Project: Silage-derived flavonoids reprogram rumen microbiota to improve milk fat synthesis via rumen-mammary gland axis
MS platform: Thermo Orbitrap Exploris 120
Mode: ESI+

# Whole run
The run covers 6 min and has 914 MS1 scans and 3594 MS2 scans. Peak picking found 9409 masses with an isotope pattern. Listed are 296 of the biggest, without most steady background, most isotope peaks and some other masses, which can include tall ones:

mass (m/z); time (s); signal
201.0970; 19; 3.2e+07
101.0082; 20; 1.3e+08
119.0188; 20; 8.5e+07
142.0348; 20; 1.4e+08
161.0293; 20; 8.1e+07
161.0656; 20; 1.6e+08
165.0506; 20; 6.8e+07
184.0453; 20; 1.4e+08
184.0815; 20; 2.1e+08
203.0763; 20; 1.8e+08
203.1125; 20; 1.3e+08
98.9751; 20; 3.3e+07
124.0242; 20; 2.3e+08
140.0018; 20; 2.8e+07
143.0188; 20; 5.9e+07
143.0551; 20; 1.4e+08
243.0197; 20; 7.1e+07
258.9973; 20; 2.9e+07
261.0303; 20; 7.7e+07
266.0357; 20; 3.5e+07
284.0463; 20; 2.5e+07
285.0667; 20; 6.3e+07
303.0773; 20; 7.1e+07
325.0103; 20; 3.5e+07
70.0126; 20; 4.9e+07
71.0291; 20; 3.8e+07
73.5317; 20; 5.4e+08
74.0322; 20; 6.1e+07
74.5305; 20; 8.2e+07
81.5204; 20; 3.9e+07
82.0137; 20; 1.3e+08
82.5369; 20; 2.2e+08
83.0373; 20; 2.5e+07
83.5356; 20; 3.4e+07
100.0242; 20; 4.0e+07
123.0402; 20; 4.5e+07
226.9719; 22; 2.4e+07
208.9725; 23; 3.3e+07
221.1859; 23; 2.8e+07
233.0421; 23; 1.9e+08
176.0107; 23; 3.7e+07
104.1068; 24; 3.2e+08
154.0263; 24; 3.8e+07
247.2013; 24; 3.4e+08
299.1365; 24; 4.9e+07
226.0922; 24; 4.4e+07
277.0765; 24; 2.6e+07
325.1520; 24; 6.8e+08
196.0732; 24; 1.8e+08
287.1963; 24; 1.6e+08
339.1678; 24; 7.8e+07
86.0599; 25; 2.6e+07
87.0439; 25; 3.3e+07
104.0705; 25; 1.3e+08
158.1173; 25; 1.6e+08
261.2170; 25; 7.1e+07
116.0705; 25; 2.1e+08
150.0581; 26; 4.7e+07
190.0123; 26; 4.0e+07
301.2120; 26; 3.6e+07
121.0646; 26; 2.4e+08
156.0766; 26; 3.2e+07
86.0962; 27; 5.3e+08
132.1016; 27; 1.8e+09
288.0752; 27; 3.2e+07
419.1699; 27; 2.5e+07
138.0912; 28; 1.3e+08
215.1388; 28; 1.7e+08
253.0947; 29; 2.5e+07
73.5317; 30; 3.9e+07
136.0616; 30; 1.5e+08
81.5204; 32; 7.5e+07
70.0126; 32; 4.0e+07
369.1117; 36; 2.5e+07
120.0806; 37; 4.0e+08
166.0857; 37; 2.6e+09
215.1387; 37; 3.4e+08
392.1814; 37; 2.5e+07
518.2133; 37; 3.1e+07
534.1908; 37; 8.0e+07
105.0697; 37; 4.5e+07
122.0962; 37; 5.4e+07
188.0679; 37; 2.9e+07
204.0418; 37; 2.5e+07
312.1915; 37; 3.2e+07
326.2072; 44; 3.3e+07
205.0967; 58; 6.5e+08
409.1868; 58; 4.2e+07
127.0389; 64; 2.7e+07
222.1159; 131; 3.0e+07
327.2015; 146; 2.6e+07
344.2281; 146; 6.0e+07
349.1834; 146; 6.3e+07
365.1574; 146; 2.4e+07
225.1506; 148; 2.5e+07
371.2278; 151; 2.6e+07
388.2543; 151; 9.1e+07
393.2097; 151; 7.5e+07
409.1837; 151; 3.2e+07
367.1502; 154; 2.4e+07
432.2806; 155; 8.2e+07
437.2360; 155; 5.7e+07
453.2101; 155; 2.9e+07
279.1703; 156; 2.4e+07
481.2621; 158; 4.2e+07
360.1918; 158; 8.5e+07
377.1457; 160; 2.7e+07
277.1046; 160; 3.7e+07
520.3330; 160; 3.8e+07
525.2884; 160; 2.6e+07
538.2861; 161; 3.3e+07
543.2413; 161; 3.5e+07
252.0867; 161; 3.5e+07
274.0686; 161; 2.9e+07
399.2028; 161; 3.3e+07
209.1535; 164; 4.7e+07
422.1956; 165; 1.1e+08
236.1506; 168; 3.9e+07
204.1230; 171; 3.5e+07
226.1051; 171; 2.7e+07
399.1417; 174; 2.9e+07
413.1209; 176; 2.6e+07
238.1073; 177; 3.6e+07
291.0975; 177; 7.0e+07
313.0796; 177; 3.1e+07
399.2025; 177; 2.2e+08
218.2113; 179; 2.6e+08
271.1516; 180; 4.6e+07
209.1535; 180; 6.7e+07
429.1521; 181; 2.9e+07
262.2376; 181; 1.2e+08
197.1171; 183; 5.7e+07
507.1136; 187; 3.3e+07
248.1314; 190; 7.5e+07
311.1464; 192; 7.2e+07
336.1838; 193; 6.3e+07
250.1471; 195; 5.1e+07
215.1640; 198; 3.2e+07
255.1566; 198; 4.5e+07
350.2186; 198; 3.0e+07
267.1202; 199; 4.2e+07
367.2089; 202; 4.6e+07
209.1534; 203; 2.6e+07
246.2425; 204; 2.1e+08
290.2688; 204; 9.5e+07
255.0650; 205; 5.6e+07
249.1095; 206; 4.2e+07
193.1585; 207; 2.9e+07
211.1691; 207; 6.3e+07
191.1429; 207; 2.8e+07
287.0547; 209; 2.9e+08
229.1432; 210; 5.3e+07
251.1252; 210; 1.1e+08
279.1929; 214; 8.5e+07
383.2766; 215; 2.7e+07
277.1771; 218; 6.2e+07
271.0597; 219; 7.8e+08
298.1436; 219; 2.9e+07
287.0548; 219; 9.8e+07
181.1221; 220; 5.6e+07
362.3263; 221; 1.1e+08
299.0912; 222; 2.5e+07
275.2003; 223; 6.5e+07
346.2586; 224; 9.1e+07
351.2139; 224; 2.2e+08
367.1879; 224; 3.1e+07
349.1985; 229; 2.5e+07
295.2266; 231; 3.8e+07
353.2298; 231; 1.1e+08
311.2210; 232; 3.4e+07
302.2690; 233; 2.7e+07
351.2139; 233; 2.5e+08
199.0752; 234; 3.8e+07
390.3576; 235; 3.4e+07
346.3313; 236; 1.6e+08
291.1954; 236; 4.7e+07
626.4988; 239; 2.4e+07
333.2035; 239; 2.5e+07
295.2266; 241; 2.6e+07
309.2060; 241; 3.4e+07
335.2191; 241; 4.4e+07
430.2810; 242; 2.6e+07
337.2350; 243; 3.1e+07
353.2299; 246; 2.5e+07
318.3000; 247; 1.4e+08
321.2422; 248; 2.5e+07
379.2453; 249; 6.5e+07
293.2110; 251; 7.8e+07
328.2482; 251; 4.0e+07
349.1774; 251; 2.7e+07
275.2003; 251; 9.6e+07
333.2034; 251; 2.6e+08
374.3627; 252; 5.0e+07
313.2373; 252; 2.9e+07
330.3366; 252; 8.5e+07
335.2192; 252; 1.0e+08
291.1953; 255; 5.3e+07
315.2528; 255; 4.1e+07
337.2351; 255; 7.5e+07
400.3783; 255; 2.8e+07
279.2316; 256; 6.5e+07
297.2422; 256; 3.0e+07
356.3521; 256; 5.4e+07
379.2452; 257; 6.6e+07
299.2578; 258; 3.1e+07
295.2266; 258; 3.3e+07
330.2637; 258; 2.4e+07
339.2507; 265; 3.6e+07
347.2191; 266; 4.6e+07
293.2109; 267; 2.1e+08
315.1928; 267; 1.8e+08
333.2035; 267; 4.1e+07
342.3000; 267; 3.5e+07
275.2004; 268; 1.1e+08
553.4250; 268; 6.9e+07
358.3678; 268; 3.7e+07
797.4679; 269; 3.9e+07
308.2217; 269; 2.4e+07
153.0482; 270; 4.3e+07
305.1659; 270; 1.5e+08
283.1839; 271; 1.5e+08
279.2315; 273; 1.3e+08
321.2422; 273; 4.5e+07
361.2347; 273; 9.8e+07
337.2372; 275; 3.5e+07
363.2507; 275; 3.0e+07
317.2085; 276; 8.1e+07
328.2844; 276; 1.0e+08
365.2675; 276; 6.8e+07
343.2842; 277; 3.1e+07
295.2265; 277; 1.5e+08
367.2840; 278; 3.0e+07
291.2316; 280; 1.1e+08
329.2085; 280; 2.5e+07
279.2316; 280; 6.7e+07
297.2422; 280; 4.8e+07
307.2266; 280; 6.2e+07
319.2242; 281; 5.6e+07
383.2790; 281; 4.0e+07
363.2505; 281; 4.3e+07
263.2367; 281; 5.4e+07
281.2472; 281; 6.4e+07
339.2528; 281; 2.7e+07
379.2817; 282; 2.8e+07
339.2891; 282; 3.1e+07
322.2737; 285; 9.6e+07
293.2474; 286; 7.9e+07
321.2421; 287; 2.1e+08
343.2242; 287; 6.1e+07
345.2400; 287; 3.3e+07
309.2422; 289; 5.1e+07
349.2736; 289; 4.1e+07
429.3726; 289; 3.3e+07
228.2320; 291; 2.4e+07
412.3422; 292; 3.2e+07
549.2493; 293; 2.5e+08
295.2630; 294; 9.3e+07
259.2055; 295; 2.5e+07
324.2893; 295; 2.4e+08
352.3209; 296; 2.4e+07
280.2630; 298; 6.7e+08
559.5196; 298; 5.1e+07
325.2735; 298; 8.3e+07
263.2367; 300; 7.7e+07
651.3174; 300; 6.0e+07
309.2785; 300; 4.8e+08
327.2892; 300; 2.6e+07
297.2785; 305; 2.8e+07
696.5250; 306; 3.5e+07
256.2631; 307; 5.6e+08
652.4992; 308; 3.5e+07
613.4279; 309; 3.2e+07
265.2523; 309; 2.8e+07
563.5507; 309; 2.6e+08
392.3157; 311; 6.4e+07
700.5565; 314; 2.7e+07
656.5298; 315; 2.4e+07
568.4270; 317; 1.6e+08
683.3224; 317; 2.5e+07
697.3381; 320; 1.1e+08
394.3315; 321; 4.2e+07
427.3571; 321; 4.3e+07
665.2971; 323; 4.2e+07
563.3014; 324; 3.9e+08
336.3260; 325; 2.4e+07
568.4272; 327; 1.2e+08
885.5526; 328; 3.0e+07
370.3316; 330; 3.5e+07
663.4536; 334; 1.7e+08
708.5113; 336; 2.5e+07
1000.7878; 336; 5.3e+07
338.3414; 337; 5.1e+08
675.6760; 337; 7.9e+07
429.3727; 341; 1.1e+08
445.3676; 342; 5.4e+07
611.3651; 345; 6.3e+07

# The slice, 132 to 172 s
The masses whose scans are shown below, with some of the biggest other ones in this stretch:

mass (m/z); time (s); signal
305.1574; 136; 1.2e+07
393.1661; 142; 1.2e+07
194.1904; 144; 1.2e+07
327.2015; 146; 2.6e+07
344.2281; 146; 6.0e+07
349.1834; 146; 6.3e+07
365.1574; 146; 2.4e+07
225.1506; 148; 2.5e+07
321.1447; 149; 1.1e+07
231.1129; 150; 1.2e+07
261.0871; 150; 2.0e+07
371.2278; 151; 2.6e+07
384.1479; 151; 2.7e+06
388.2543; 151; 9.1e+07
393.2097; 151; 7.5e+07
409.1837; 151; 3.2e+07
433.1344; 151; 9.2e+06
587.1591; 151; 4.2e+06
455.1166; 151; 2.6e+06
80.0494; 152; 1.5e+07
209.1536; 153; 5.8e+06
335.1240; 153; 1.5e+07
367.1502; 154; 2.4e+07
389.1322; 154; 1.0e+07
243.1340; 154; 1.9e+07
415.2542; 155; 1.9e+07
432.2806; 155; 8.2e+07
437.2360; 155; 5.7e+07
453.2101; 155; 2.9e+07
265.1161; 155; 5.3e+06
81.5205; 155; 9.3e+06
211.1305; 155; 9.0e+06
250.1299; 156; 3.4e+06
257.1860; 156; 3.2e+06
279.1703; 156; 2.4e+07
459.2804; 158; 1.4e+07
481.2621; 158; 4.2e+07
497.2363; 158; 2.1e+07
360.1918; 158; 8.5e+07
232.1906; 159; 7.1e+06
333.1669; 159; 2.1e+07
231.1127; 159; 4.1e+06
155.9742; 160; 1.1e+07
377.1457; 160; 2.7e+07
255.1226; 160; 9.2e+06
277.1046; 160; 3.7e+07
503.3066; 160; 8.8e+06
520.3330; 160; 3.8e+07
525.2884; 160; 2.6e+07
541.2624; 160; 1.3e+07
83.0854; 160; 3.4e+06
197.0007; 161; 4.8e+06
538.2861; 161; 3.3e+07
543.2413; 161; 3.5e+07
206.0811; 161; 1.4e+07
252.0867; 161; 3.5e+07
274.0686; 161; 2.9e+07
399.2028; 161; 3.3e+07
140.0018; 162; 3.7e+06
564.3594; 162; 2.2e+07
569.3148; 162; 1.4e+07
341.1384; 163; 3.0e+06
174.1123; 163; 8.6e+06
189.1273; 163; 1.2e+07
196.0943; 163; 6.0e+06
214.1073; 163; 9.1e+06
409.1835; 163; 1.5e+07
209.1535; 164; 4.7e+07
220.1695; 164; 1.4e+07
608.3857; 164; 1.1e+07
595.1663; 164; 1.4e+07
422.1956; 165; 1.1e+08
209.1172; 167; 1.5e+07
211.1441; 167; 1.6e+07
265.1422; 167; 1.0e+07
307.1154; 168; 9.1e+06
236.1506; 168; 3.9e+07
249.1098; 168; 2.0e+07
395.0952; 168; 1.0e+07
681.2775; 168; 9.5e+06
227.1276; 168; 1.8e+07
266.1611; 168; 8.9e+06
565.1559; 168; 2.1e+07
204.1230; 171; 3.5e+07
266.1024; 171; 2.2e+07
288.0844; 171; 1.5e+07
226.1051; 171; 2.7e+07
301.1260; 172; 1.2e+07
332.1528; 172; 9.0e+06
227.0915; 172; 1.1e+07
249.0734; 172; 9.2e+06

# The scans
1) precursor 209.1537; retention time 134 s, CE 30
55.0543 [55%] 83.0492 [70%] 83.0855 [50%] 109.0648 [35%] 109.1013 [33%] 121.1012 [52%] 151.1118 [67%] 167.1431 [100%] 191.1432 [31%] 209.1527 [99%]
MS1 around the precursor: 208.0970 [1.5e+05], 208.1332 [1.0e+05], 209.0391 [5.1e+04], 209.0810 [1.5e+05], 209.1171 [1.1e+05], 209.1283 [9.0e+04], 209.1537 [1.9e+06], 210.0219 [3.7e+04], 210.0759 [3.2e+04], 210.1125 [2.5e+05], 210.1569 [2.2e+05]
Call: Precursor ion composition C13H21O2+; no structure assigned.
Peak formulas, by exact mass:
  m/z 55.0543 C4H7+
  m/z 83.0492 C5H7O+
  m/z 83.0855 C6H11+
  m/z 109.0648 C7H9O+
  m/z 109.1013 C8H13+
  m/z 121.1012 C9H13+ (loss of C4H8O2)
  m/z 151.1118 C10H15O+ (loss of C3H6O)
  m/z 167.1431 C11H19O+ (loss of C2H2O)
  m/z 191.1432 C13H19O+ (loss of H2O)
  m/z 209.1527 C13H21O2+ (precursor)

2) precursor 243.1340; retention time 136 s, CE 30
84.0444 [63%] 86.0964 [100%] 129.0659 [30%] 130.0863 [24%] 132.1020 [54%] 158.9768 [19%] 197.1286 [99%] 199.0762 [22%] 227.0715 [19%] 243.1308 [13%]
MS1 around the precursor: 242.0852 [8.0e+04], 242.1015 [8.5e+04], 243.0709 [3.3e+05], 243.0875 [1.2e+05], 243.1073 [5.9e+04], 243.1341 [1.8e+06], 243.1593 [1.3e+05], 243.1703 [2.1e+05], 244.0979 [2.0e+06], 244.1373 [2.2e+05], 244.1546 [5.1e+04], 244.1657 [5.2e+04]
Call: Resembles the [M+H]+ spectrum of Pyroglutamylvaline (CC(C)C(NC(=O)C1CCC(=O)N1)C(=O)O, m/z 229.1183); the precursor differs by +CH2. That gives C11H18N2O4 ([M+H]+). The link is tentative.
Peak formulas, by exact mass:
  m/z 84.0444 C4H6NO+
  m/z 86.0964 C5H12N+
  m/z 129.0659 C5H9N2O2+
  m/z 130.0863 C6H12NO2+
  m/z 132.1020 C6H14NO2+
  m/z 197.1286 C10H17N2O2+ (loss of CH2O2)

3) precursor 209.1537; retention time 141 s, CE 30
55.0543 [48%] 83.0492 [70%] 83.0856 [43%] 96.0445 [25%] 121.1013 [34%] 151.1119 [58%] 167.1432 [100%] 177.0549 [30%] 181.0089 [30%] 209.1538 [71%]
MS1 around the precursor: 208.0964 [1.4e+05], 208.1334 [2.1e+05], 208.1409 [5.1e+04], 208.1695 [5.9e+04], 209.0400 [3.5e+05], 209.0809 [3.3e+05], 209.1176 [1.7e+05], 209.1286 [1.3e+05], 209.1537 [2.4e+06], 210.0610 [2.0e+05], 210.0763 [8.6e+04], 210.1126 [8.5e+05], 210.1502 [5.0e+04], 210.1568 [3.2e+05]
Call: The ion is C13H21O2+. (p = 1.00).
Peak formulas, by exact mass:
  m/z 55.0543 C4H7+
  m/z 83.0492 C5H7O+
  m/z 83.0856 C6H11+
  m/z 121.1013 C9H13+ (loss of C4H8O2)
  m/z 151.1119 C10H15O+ (loss of C3H6O)
  m/z 167.1432 C11H19O+ (loss of C2H2O)
  m/z 209.1538 C13H21O2+ (precursor)

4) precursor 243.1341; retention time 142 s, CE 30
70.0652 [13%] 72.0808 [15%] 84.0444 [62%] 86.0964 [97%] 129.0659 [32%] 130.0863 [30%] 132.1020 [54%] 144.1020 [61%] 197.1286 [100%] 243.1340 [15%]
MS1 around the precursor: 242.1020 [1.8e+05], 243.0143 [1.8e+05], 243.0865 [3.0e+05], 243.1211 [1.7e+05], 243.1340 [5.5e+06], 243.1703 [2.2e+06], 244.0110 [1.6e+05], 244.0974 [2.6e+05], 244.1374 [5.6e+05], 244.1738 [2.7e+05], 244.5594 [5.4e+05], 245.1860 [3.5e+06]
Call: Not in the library, but it fragments like Pyroglutamylvaline (CC(C)C(NC(=O)C1CCC(=O)N1)C(=O)O) offset by +14.0157 = +CH2. That gives C11H18N2O4 ([M+H]+). Probably one more CH2 (methylated form or homolog); the site is not known. The formula is firmer than the structure.
Peak formulas, by exact mass:
  m/z 70.0652 C4H8N+
  m/z 72.0808 C4H10N+
  m/z 84.0444 C4H6NO+
  m/z 86.0964 C5H12N+
  m/z 129.0659 C5H9N2O2+
  m/z 130.0863 C6H12NO2+
  m/z 132.1020 C6H14NO2+
  m/z 197.1286 C10H17N2O2+ (loss of CH2O2)
  m/z 243.1340 C11H19N2O4+ (precursor)

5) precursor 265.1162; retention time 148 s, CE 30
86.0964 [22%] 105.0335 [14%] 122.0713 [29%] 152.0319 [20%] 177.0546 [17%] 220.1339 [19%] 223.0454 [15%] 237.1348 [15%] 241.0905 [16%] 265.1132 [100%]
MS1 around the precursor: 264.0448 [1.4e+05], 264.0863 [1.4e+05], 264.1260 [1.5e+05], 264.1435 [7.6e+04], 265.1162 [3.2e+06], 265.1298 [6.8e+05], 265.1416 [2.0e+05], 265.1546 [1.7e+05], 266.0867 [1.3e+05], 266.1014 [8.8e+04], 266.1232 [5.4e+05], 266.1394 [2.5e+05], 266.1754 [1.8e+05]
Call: This mass peaks at the same time as that of scan 2, and the two masses fit one molecule, C11H18N2O4, as [M+H]+ there and [M+Na]+ here. From this scan alone: Fragments with one fitting formula: 122.0713 C6H8N3+, 86.0964 C5H12N+.

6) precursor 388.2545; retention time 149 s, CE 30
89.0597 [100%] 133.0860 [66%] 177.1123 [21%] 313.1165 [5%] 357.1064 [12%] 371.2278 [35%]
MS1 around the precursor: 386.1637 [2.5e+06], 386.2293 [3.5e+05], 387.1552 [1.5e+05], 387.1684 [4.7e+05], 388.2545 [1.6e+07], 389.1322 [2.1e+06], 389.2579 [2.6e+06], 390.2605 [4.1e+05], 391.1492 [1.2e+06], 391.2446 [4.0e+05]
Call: [M+NH4]+ of C16H34O9: Octaethylene glycol, OCCOCCOCCOCCOCCOCCOCCOCCO. (p = 0.90). Class: Organooxygen compounds.
Structure candidates for C16H34O9 [M+NH4]+, most likely first:
  90% Octaethylene glycol, OCCOCCOCCOCCOCCOCCOCCOCCO
  10% not listed
Peak formulas, by exact mass:
  m/z 89.0597 C4H9O2+ (*CCOCCO)
  m/z 133.0860 C6H13O3+ (*CCOCCOCCO)
  m/z 177.1123 C8H17O4+ (*CCOCCOCCOCCO)
  m/z 371.2278 C16H35O9+ (loss of NH3)

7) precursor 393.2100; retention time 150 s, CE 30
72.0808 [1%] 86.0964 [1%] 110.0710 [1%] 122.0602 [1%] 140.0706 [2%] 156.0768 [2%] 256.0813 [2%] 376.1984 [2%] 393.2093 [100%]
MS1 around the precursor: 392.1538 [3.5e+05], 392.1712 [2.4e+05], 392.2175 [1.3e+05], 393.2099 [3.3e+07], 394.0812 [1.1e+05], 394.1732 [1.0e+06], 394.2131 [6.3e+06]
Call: Appears at about the same time as scan 6, and together they fit one molecule, C16H34O9, as [M+NH4]+ there and [M+Na]+ here. Without that clue: Fragments with one fitting formula: 156.0768 C6H10N3O2+, 140.0706 C7H10NO2+, 122.0602 C7H8NO+, 110.0710 C5H8N3+, 86.0964 C5H12N+, 72.0808 C4H10N+.

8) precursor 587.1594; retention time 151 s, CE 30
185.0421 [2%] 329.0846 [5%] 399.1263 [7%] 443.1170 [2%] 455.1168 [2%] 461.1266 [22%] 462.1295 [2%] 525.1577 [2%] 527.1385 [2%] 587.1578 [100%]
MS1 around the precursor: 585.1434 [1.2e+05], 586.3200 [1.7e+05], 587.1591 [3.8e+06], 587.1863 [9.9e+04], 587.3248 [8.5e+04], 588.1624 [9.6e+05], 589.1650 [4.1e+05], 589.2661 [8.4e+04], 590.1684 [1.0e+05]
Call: [M+Na]+ of C23H32O16; a weak lead is Cc1occc(=O)c1OC1OC(COC(=O)CC(C)(O)CC(=O)O)C(O)C(O)C1OC1OCC(O)(CO)C1O or something close to it. (p = 0.67). Class: Saccharolipids.
Peak formulas, by exact mass:
  m/z 185.0421 C6H10NaO5+
  m/z 329.0846 C12H18NaO9+
  m/z 399.1263 C16H24NaO10+
  m/z 455.1168 C18H24NaO12+
  m/z 461.1266 C17H26NaO13+
  m/z 525.1577 C22H30NaO13+ (loss of CH2O3)
  m/z 587.1578 C23H32NaO16+ (precursor)

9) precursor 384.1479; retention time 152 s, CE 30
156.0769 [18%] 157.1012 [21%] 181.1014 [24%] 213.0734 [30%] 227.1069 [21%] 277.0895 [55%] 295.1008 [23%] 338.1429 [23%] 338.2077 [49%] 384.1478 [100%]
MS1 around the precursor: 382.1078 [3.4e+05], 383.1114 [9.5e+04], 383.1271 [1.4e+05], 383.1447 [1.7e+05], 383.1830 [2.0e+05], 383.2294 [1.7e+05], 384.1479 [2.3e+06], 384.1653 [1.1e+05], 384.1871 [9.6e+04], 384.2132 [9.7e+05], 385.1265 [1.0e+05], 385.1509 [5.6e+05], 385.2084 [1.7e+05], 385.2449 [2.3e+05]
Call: Neutral losses: CH2O2 to 338.1429. Fragments with one fitting formula: 157.1012 C12H13+, 156.0769 C6H10N3O2+.

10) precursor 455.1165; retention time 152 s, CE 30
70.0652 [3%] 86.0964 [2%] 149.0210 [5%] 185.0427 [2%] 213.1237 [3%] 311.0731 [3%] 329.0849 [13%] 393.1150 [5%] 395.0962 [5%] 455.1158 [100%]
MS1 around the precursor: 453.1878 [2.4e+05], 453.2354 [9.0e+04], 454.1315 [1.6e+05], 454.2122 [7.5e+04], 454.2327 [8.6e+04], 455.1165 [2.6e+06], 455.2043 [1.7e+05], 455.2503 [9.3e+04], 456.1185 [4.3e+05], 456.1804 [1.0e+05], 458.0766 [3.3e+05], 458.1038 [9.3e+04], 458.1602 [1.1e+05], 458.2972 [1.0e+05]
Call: Neutral losses: C2H4O2 to 395.0962. Fragments with one fitting formula: 86.0964 C5H12N+, 70.0652 C4H8N+.

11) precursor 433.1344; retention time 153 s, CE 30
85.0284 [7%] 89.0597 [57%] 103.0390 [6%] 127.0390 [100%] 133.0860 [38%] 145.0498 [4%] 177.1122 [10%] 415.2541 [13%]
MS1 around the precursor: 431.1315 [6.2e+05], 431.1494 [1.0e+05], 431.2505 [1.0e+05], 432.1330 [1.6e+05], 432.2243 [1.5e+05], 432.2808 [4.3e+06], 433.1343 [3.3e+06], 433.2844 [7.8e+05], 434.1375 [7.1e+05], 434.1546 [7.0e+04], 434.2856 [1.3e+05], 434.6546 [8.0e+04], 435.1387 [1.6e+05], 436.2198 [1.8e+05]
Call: [M+H]+ of C18H24O12; probably Licoagroside B, Cc1occc(=O)c1OC1OC(COC(=O)CC(C)(O)CC(=O)O)C(O)C(O)C1O or a near isomer. (p = 0.83).
Structure candidates for C18H24O12 [M+H]+, most likely first:
  46% Licoagroside B, Cc1occc(=O)c1OC1OC(COC(=O)CC(C)(O)CC(=O)O)C(O)C(O)C1O
  54% not listed
Peak formulas, by exact mass:
  m/z 85.0284 C4H5O2+
  m/z 89.0597 C4H9O2+
  m/z 103.0390 C4H7O3+
  m/z 127.0390 C6H7O3+
  m/z 133.0860 C6H13O3+
  m/z 145.0498 C6H9O4+
  m/z 177.1122 C8H17O4+

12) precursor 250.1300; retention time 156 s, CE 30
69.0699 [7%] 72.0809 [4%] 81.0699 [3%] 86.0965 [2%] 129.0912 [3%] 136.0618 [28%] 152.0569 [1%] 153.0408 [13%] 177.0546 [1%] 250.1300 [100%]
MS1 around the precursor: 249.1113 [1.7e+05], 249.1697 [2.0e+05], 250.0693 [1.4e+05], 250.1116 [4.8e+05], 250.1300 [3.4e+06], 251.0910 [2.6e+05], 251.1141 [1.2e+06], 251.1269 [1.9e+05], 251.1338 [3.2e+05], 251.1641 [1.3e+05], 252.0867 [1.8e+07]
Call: Tentative composition C11H16N5O2+. (p = 0.59).
Peak formulas, by exact mass:
  m/z 69.0699 C5H9+
  m/z 72.0809 C4H10N+
  m/z 81.0699 C6H9+
  m/z 86.0965 C5H12N+
  m/z 129.0912 C7H13O2+
  m/z 136.0618 C5H6N5+
  m/z 152.0569 C5H6N5O+ (loss of C6H10O)
  m/z 153.0408 C5H5N4O2+ (loss of C6H11N)
  m/z 250.1300 C11H16N5O2+ (precursor)

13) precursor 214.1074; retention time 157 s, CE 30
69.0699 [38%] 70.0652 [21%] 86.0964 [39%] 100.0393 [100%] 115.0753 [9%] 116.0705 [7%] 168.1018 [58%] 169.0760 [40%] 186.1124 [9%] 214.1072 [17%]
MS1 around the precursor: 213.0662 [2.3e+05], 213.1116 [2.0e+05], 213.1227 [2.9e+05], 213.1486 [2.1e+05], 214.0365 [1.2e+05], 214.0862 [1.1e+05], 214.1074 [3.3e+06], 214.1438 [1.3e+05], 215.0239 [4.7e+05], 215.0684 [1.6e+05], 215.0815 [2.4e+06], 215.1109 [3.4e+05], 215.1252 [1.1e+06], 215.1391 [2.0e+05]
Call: [M+H-H2O]+ of C10H17NO5; probably 2-(3-carboxypropanoylamino)-3-methylpentanoic acid, CCC(C)C(NC(=O)CCC(=O)O)C(=O)O or a near isomer. (p = 0.77). Class: Carboxylic acids and derivatives.
Peak formulas, by exact mass:
  m/z 69.0699 C5H9+
  m/z 70.0652 C4H8N+
  m/z 86.0964 C5H12N+
  m/z 100.0393 C4H6NO2+
  m/z 115.0753 C6H11O2+ (loss of C4H5NO2)
  m/z 116.0705 C5H10NO2+ (loss of C5H6O2)
  m/z 168.1018 C9H14NO2+ (loss of CH2O2)
  m/z 186.1124 C9H16NO3+ (loss of CO)
  m/z 214.1072 C10H16NO4+ (precursor)

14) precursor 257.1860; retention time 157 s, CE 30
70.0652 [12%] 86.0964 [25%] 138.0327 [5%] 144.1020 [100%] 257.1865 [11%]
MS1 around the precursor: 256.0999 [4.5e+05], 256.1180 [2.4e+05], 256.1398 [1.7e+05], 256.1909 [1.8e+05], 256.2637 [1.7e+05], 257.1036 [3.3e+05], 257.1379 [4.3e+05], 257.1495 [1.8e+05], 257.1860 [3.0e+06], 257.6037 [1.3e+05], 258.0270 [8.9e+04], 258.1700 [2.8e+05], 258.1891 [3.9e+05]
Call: Ion C13H25N2O3+, likely [M+H]+ of C13H24N2O3; structure open. (p = 0.88). Class: Carboxylic acids and derivatives.
Peak formulas, by exact mass:
  m/z 70.0652 C4H8N+
  m/z 86.0964 C5H12N+
  m/z 144.1020 C7H14NO2+
  m/z 257.1865 C13H25N2O3+ (precursor)

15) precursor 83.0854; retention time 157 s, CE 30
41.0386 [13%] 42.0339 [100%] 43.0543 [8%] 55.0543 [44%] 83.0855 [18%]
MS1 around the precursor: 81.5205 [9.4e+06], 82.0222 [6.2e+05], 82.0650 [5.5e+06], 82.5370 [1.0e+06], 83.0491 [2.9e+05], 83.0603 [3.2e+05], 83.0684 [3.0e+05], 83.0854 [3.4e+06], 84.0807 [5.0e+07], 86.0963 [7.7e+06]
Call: The ion is C6H11+. Some main peaks are unassigned, so the spectrum may be mixed.

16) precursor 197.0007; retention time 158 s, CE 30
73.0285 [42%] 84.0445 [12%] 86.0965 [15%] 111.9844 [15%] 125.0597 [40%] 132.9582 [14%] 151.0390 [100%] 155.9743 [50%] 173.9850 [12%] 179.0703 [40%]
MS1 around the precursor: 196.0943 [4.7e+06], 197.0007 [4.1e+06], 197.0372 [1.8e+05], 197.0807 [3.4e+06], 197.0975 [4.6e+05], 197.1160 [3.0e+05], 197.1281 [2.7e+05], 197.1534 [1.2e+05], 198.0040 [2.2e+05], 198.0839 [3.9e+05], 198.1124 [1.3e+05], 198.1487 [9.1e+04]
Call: Likely metal adduct ion. A better scan would help confirm this. (p = 0.74) The spectrum may be mixed.

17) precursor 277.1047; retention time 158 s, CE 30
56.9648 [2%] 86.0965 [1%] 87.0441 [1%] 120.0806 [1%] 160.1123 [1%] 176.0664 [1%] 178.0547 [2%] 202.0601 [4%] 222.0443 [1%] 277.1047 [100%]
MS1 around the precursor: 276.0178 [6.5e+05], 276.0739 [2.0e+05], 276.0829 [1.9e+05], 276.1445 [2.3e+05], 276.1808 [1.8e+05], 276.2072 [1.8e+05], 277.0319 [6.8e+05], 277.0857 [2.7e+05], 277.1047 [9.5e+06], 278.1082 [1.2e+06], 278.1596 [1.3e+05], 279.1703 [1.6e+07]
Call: Fragments with one fitting formula: 120.0806 C8H10N+, 87.0441 C4H7O2+, 86.0965 C5H12N+.

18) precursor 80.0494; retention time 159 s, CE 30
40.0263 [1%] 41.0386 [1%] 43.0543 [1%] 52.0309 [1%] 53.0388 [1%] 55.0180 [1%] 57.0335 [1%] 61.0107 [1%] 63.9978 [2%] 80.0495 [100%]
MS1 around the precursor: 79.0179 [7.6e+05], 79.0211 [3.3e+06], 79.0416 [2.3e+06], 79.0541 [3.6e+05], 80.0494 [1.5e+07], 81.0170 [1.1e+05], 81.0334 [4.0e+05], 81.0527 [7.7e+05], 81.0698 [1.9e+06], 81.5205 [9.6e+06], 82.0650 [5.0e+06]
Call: Tentative composition C5H6N+.

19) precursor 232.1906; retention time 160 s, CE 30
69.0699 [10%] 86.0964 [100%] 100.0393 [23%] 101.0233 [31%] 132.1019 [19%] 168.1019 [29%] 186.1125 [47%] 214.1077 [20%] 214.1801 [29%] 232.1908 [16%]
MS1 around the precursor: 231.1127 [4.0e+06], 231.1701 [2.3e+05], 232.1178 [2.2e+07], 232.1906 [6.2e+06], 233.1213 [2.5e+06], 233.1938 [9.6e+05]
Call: Ion C12H26NO3+, likely [M+H]+ of C12H25NO3; structure open. (p = 0.89) The spectrum may be mixed.
Peak formulas, by exact mass:
  m/z 69.0699 C5H9+
  m/z 86.0964 C5H12N+
  m/z 100.0393 C4H6NO2+
  m/z 101.0233 C4H5O3+
  m/z 132.1019 C6H14NO2+
  m/z 214.1801 C12H24NO2+ (loss of H2O)
  m/z 232.1908 C12H26NO3+ (precursor)

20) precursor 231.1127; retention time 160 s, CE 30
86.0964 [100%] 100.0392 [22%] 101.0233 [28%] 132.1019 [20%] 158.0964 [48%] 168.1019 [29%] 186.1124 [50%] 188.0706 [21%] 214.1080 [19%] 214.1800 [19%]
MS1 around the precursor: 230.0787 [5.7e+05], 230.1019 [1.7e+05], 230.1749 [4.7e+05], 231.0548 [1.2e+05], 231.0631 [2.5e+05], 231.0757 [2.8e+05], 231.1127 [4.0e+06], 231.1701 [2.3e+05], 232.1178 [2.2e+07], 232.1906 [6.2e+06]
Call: Fragments with one fitting formula: 158.0964 C11H12N+, 100.0392 C4H6NO2+.

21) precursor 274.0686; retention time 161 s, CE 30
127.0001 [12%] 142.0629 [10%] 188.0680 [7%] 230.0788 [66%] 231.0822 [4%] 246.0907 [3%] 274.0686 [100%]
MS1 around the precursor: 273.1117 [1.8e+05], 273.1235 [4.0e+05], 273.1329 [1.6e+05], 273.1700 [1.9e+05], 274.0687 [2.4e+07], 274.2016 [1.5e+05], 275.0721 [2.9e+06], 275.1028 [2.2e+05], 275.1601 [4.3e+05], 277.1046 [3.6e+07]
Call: Likely n-carboxyacetyl-d-phenylalanine, O=C(O)CC(=O)NC(Cc1ccccc1)C(=O)O (C12H13NO5, [M+Na]+). (p = 0.75). Class: Carboxylic acids and derivatives.
Structure candidates for C12H13NO5 [M+Na]+, most likely first:
  75% n-carboxyacetyl-d-phenylalanine, O=C(O)CC(=O)NC(Cc1ccccc1)C(=O)O
  25% not listed
Peak formulas, by exact mass:
  m/z 127.0001 C3H4NaO4+
  m/z 142.0629 C8H9NNa+
  m/z 188.0680 C9H11NNaO2+ (loss of C3H2O3)
  m/z 230.0788 C11H13NNaO3+ (loss of CO2)
  m/z 274.0686 C12H13NNaO5+ (precursor)

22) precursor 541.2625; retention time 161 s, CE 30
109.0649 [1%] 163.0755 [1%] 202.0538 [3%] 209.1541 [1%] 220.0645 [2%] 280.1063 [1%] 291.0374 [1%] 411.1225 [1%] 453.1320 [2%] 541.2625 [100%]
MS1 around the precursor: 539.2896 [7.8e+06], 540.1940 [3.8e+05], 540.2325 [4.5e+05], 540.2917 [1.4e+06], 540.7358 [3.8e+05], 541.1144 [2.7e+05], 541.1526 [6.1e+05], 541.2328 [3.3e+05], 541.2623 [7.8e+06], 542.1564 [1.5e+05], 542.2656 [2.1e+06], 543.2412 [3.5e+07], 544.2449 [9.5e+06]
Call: The ion is C22H46KO12+. This ion alone may not settle the call.

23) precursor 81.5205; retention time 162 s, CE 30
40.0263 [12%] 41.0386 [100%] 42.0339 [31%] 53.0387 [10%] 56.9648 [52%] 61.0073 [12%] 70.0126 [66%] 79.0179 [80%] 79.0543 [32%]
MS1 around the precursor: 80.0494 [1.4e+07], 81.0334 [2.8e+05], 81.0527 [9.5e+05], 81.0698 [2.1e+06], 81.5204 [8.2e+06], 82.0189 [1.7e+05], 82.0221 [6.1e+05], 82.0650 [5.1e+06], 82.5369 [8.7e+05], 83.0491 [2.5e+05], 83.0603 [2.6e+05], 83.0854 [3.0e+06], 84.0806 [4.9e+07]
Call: Unassigned. The spectrum may be mixed.

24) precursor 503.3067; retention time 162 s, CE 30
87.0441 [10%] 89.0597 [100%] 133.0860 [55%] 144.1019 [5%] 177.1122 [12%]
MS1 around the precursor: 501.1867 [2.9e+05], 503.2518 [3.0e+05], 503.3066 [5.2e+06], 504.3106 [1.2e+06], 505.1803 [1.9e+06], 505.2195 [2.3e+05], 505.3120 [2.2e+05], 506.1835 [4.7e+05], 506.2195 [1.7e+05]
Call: Elutes with scan 22, and the two masses fit one molecule, C22H46O12, as [M+K]+ there and [M+H]+ here. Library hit: undecaethylene glycol; C22H46O12; [M+H]+; OCCOCCOCCOCCOCCOCCOCCOCCOCCOCCOCCO. Class: Organic oxygen compounds > Organooxygen compounds.
Peak formulas, by exact mass:
  m/z 87.0441 C4H7O2+
  m/z 89.0597 C4H9O2+ (*CCOCCO)
  m/z 133.0860 C6H13O3+ (*CCOCCOCCO)
  m/z 177.1122 C8H17O4+ (*CCOCCOCCOCCO)

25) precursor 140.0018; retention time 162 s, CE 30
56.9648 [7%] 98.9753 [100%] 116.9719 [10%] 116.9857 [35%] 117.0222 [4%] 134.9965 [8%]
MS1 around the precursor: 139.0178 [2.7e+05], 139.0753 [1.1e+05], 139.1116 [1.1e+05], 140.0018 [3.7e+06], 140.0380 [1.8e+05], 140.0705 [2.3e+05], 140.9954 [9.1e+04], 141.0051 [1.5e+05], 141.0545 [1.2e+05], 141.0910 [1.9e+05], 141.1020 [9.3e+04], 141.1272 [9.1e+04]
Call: Likely inorganic or metal-containing ion. (p = 0.80)

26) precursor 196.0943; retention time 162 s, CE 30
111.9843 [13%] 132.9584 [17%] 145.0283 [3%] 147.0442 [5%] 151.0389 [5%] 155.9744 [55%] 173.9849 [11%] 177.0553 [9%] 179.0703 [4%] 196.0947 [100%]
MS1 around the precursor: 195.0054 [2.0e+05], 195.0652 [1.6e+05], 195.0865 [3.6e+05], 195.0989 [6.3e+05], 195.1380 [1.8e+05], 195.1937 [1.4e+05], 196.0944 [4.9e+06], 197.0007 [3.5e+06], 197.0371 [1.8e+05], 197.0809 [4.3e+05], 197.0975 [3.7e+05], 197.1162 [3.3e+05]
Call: The ion is C8H15NNaO3+. This ion alone may not settle the call.

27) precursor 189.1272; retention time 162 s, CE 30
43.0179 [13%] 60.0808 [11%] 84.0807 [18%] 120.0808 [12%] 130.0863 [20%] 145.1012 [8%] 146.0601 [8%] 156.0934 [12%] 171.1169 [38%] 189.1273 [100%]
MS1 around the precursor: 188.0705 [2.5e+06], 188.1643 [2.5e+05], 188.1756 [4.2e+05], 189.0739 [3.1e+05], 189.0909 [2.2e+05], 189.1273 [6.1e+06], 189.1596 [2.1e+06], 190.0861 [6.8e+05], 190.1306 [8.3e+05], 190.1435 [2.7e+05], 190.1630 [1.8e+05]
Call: Neutral losses: H2O to 171.1169. Fragments with one fitting formula: 171.1169 C13H15+, 145.1012 C11H13+, 120.0808 C8H10N+, 43.0179 C2H3O+.

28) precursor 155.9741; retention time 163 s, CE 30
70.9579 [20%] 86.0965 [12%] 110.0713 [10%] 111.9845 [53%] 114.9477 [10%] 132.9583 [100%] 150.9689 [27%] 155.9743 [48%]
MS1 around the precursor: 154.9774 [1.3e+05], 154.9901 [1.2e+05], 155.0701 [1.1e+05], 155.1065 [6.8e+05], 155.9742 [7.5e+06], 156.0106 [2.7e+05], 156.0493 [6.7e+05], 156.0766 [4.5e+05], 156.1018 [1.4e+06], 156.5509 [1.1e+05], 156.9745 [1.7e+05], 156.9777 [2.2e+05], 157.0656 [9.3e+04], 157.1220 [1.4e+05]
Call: Likely inorganic or metal-containing ion. (p = 0.80)

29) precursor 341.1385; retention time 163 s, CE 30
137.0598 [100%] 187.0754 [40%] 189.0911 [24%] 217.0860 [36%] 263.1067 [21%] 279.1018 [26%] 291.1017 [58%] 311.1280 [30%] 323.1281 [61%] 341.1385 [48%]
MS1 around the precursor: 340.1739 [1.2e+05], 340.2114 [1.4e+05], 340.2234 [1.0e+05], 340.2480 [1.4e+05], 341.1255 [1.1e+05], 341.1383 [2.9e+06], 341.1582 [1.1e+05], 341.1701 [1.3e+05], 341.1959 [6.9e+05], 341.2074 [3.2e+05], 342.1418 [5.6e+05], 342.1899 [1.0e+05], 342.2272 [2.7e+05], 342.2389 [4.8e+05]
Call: Neutral losses: H2O to 323.1281, CH2O to 311.1280.

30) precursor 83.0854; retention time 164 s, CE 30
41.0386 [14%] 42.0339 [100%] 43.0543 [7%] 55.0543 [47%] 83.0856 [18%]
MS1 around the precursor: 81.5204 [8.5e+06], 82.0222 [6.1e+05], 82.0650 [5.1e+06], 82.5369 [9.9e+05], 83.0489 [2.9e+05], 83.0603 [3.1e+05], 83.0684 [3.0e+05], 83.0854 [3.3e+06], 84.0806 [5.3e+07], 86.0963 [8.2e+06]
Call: The ion is C6H11+. Some main peaks are unassigned, so the spectrum may be mixed.

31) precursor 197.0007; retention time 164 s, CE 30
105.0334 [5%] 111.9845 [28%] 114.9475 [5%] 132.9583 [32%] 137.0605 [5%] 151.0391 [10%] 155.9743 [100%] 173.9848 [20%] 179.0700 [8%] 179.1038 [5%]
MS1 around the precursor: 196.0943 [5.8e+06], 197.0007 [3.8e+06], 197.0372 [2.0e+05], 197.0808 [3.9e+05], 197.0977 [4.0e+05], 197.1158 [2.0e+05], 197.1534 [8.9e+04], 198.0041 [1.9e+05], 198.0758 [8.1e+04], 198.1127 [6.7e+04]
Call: Likely inorganic or metal-containing ion. (p = 0.80)

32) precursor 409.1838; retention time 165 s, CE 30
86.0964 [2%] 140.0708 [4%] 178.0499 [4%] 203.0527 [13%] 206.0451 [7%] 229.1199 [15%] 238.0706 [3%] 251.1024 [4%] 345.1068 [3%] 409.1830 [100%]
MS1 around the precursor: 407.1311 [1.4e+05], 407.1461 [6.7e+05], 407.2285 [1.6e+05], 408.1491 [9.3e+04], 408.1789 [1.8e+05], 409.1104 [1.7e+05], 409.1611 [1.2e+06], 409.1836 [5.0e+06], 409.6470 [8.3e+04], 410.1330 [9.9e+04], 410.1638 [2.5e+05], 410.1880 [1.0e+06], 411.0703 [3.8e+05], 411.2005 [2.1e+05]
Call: Neutral losses: C6H12O6 to 229.1199. Fragments with one fitting formula: 140.0708 C7H10NO2+, 86.0964 C5H12N+.

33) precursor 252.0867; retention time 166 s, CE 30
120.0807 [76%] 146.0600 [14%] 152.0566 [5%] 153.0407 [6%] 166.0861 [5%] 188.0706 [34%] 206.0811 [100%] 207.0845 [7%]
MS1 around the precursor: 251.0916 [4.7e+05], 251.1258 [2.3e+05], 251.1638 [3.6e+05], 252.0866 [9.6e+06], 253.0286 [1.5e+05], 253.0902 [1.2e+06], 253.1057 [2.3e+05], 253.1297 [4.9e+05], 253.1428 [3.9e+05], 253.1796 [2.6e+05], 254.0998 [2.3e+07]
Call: Comes out with scan 21, and the two masses fit one molecule, C12H13NO5, as [M+Na]+ there and [M+H]+ here. Likely n-carboxyacetyl-d-phenylalanine, O=C(O)CC(=O)NC(Cc1ccccc1)C(=O)O (C12H13NO5, [M+H]+). (p = 0.74). Class: Carboxylic acids and derivatives.
Structure candidates for C12H13NO5 [M+H]+, most likely first:
  74% n-carboxyacetyl-d-phenylalanine, O=C(O)CC(=O)NC(Cc1ccccc1)C(=O)O
  26% not listed
Peak formulas, by exact mass:
  m/z 120.0807 C8H10N+ phenylalanine immonium
  m/z 146.0600 C9H8NO+
  m/z 166.0861 C9H12NO2+ (*NC(Cc1ccccc1)C(=O)O)
  m/z 188.0706 C11H10NO2+ (loss of CH2O2 + H2O)
  m/z 206.0811 C11H12NO3+ (loss of CH2O2)

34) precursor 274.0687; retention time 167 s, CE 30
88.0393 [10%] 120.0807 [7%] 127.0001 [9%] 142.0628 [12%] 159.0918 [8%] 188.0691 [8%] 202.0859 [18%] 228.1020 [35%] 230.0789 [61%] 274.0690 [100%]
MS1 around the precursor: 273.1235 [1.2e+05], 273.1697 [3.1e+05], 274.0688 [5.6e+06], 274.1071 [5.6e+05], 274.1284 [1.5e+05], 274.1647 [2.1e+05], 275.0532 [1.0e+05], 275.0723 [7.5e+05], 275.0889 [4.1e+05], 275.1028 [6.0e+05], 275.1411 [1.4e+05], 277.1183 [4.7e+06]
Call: Likely n-carboxyacetyl-d-phenylalanine, O=C(O)CC(=O)NC(Cc1ccccc1)C(=O)O (C12H13NO5, [M+Na]+). (p = 0.70). Class: Carboxylic acids and derivatives. This ion alone may not settle the call.
Peak formulas, by exact mass:
  m/z 88.0393 C3H6NO2+
  m/z 120.0807 C8H10N+ phenylalanine immonium
  m/z 127.0001 C3H4NaO4+
  m/z 142.0628 C8H9NNa+
  m/z 188.0691 C9H11NNaO2+ (loss of C3H2O3)
  m/z 230.0789 C11H13NNaO3+ (loss of CO2)
  m/z 274.0690 C12H13NNaO5+ (precursor)

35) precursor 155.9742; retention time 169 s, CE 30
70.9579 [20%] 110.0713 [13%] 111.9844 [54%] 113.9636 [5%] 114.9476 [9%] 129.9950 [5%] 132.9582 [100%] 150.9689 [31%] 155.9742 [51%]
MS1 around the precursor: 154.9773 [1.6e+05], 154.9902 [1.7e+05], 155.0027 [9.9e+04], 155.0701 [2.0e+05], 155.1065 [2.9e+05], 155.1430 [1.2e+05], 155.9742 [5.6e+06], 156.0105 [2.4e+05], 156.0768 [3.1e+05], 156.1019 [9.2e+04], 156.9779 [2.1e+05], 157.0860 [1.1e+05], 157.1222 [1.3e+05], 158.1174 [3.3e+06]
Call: Likely inorganic or metal-containing ion. (p = 0.80)

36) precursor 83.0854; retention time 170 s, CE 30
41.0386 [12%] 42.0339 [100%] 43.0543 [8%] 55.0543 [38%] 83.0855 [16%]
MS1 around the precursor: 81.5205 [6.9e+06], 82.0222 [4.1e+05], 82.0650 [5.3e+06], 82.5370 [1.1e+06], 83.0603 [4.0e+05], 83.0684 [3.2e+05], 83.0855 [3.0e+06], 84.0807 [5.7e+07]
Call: The ion is C6H11+. May be an in-source fragment. Some main peaks are unassigned, so the spectrum may be mixed.

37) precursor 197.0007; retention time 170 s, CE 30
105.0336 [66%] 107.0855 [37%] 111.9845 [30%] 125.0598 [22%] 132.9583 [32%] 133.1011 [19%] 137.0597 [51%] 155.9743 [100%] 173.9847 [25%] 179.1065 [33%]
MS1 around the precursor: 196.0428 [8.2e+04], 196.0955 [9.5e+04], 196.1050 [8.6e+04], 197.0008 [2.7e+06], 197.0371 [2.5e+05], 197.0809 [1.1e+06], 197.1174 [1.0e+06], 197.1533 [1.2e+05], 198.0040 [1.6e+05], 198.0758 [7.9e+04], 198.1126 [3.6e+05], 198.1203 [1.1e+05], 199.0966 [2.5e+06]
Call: Likely metal adduct ion. A better scan would help confirm this. (p = 0.74) The spectrum may be mixed.

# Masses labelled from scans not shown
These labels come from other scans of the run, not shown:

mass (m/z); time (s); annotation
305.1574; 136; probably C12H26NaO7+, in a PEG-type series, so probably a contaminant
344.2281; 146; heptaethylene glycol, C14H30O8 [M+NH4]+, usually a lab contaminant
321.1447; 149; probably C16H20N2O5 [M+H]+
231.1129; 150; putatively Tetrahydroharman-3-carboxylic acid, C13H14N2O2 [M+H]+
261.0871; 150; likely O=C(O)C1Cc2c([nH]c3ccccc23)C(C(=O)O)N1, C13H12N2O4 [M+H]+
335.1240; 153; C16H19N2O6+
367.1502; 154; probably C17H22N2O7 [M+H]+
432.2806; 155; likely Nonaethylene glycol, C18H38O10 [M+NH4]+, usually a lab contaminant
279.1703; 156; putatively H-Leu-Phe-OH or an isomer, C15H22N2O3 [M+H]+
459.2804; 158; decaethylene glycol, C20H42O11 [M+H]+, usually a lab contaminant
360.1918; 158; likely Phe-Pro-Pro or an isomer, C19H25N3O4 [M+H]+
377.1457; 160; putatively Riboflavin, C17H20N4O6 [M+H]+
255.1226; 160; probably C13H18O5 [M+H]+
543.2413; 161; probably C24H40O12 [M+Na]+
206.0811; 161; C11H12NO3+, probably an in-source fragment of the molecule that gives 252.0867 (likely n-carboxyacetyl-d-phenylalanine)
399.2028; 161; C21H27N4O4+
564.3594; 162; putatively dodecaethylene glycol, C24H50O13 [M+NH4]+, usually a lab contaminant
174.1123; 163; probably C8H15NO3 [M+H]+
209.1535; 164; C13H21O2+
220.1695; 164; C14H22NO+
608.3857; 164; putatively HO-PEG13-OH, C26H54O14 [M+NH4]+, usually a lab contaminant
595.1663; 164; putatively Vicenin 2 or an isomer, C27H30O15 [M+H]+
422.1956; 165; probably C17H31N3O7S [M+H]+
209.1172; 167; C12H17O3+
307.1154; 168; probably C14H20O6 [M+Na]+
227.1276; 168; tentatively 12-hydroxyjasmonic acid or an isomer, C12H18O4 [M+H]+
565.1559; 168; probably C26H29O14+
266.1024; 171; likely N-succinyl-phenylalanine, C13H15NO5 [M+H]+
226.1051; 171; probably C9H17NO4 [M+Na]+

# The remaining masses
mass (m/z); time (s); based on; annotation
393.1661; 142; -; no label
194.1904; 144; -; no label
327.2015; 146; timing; probably [M+H]+ of the molecule that gives 344.2281 (heptaethylene glycol), usually a lab contaminant
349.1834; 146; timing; probably [M+Na]+ of the molecule that gives 344.2281 (heptaethylene glycol), usually a lab contaminant
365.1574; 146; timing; probably [M+K]+ of the molecule that gives 344.2281 (heptaethylene glycol), usually a lab contaminant
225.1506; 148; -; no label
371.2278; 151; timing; probably [M+H]+ of the molecule that gives 388.2543 (Octaethylene glycol), usually a lab contaminant
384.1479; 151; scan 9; no label
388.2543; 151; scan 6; Octaethylene glycol, C16H34O9 [M+NH4]+, usually a lab contaminant
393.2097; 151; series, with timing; probably [M+Na]+ of the molecule that gives 388.2543 (Octaethylene glycol), usually a lab contaminant
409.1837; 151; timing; probably [M+K]+ of the molecule that gives 388.2543 (Octaethylene glycol), usually a lab contaminant
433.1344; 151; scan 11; likely Licoagroside B or an isomer, C18H24O12 [M+H]+
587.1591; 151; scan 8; tentatively Cc1occc(=O)c1OC1OC(COC(=O)CC(C)(O)CC(=O)O)C(O)C(O)C1OC1OCC(O)(CO)C1O or an isomer, C23H32O16 [M+Na]+
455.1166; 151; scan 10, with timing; probably [M+Na]+ of the molecule that gives 433.1344 (likely Licoagroside B or an isomer)
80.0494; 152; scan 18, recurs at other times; tentatively C5H6N+ (perhaps background, or a peak's tail)
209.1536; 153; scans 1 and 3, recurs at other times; C13H21O2+ (perhaps background, or a peak's tail)
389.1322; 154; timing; probably [M+Na]+ of the molecule that gives 367.1502 (C17H22N2O7)
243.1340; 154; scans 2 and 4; probably C11H18N2O4 [M+H]+
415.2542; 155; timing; probably [M+H]+ of the molecule that gives 432.2806 (likely Nonaethylene glycol), usually a lab contaminant
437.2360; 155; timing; probably [M+Na]+ of the molecule that gives 432.2806 (likely Nonaethylene glycol), usually a lab contaminant
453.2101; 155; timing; probably [M+K]+ of the molecule that gives 432.2806 (likely Nonaethylene glycol), usually a lab contaminant
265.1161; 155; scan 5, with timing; probably [M+Na]+ of the molecule that gives 243.1340 (C11H18N2O4)
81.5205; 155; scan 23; no label
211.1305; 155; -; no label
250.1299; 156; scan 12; tentatively C11H16N5O2+
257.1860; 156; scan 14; probably C13H24N2O3 [M+H]+
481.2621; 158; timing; probably [M+Na]+ of the molecule that gives 459.2804 (decaethylene glycol), usually a lab contaminant
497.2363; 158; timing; probably [M+K]+ of the molecule that gives 459.2804 (decaethylene glycol), usually a lab contaminant
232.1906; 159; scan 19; probably C12H25NO3 [M+H]+ (the spectrum may be mixed)
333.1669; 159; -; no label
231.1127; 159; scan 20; no label
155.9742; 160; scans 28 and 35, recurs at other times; probably an inorganic or metal-containing ion (perhaps background, or a peak's tail)
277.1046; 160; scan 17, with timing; probably [M+Na]+ of the molecule that gives 255.1226 (C13H18O5)
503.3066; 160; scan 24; putatively undecaethylene glycol, C22H46O12 [M+H]+, usually a lab contaminant
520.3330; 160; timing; probably [M+NH4]+ of the molecule that gives 503.3066 (putatively undecaethylene glycol), usually a lab contaminant
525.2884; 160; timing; probably [M+Na]+ of the molecule that gives 503.3066 (putatively undecaethylene glycol), usually a lab contaminant
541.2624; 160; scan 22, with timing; probably [M+K]+ of the molecule that gives 503.3066 (putatively undecaethylene glycol), usually a lab contaminant
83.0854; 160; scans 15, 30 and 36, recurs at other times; probably C6H11+ (the spectrum may be mixed) (perhaps background, or a peak's tail)
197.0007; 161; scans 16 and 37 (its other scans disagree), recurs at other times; probably a metal adduct ion (perhaps background, or a peak's tail)
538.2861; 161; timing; probably [M+NH4]+ of the molecule that gives 543.2413 (C24H40O12)
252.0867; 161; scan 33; likely n-carboxyacetyl-d-phenylalanine, C12H13NO5 [M+H]+
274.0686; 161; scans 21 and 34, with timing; probably [M+Na]+ of the molecule that gives 252.0867 (likely n-carboxyacetyl-d-phenylalanine)
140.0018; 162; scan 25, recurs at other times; probably an inorganic or metal-containing ion (perhaps background, or a peak's tail)
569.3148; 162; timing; probably [M+Na]+ of the molecule that gives 564.3594 (putatively dodecaethylene glycol), usually a lab contaminant
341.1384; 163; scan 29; no label
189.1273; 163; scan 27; no label
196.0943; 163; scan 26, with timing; probably [M+Na]+ of the molecule that gives 174.1123 (C8H15NO3)
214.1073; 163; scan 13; likely 2-(3-carboxypropanoylamino)-3-methylpentanoic acid or an isomer, C10H17NO5 [M+H-H2O]+
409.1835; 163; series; likely a PEG-type polymer or detergent, in a series 44.026 Da apart in neutral mass
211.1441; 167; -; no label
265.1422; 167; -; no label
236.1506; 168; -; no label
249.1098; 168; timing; probably [M+Na]+ of the molecule that gives 227.1276 (tentatively 12-hydroxyjasmonic acid or an isomer)
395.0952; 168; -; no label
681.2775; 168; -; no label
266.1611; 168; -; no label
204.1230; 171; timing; probably [M+H]+ of the molecule that gives 226.1051 (C9H17NO4)
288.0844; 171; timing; probably [M+Na]+ of the molecule that gives 266.1024 (likely N-succinyl-phenylalanine)
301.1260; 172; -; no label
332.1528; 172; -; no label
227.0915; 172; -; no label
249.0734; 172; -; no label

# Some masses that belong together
- At 146 s, 4 masses probably come from one molecule, heptaethylene glycol (C14H30O8), usually a lab contaminant: 344.2281 [M+NH4]+, 327.2015 [M+H]+, 349.1834 [M+Na]+ and 365.1574 [M+K]+.
- At 151 s, 4 masses probably come from one molecule, Octaethylene glycol (C16H34O9), usually a lab contaminant: 388.2543 [M+NH4]+, 371.2278 [M+H]+, 393.2097 [M+Na]+ and 409.1837 [M+K]+.
- At 151 s, 2 masses probably come from one molecule, likely Licoagroside B or an isomer (C18H24O12): 433.1344 [M+H]+ and 455.1166 [M+Na]+.
- At 154 s, 2 masses probably come from one molecule, C17H22N2O7: 367.1502 [M+H]+ and 389.1322 [M+Na]+.
- At 154 s, 2 masses probably come from one molecule, C11H18N2O4: 243.1340 [M+H]+ and 265.1161 [M+Na]+.
- At 155 s, 4 masses probably come from one molecule, likely Nonaethylene glycol (C18H38O10), usually a lab contaminant: 432.2806 [M+NH4]+, 415.2542 [M+H]+, 437.2360 [M+Na]+ and 453.2101 [M+K]+.
- At 158 s, 3 masses probably come from one molecule, decaethylene glycol (C20H42O11), usually a lab contaminant: 459.2804 [M+H]+, 481.2621 [M+Na]+ and 497.2363 [M+K]+.
- At 160 s, 4 masses probably come from one molecule, putatively undecaethylene glycol (C22H46O12), usually a lab contaminant: 503.3066 [M+H]+, 525.2884 [M+Na]+, 520.3330 [M+NH4]+ and 541.2624 [M+K]+.
- At 160 s, 2 masses probably come from one molecule, C13H18O5: 255.1226 [M+H]+ and 277.1046 [M+Na]+.
- At 161 s, 2 masses probably come from one molecule, C24H40O12: 543.2413 [M+Na]+ and 538.2861 [M+NH4]+.
- At 161 s, 3 masses probably come from one molecule, likely n-carboxyacetyl-d-phenylalanine (C12H13NO5): 252.0867 [M+H]+, 274.0686 [M+Na]+ and 206.0811 fragment.
- At 162 s, 2 masses probably come from one molecule, putatively dodecaethylene glycol (C24H50O13), usually a lab contaminant: 564.3594 [M+NH4]+ and 569.3148 [M+Na]+.
- At 163 s, 2 masses probably come from one molecule, C8H15NO3: 174.1123 [M+H]+ and 196.0943 [M+Na]+.
- At 168 s, 2 masses probably come from one molecule, tentatively 12-hydroxyjasmonic acid or an isomer (C12H18O4): 227.1276 [M+H]+ and 249.1098 [M+Na]+.
- At 171 s, 2 masses probably come from one molecule, likely N-succinyl-phenylalanine (C13H15NO5): 266.1024 [M+H]+ and 288.0844 [M+Na]+.
- At 171 s, 2 masses probably come from one molecule, C9H17NO4: 226.1051 [M+Na]+ and 204.1230 [M+H]+.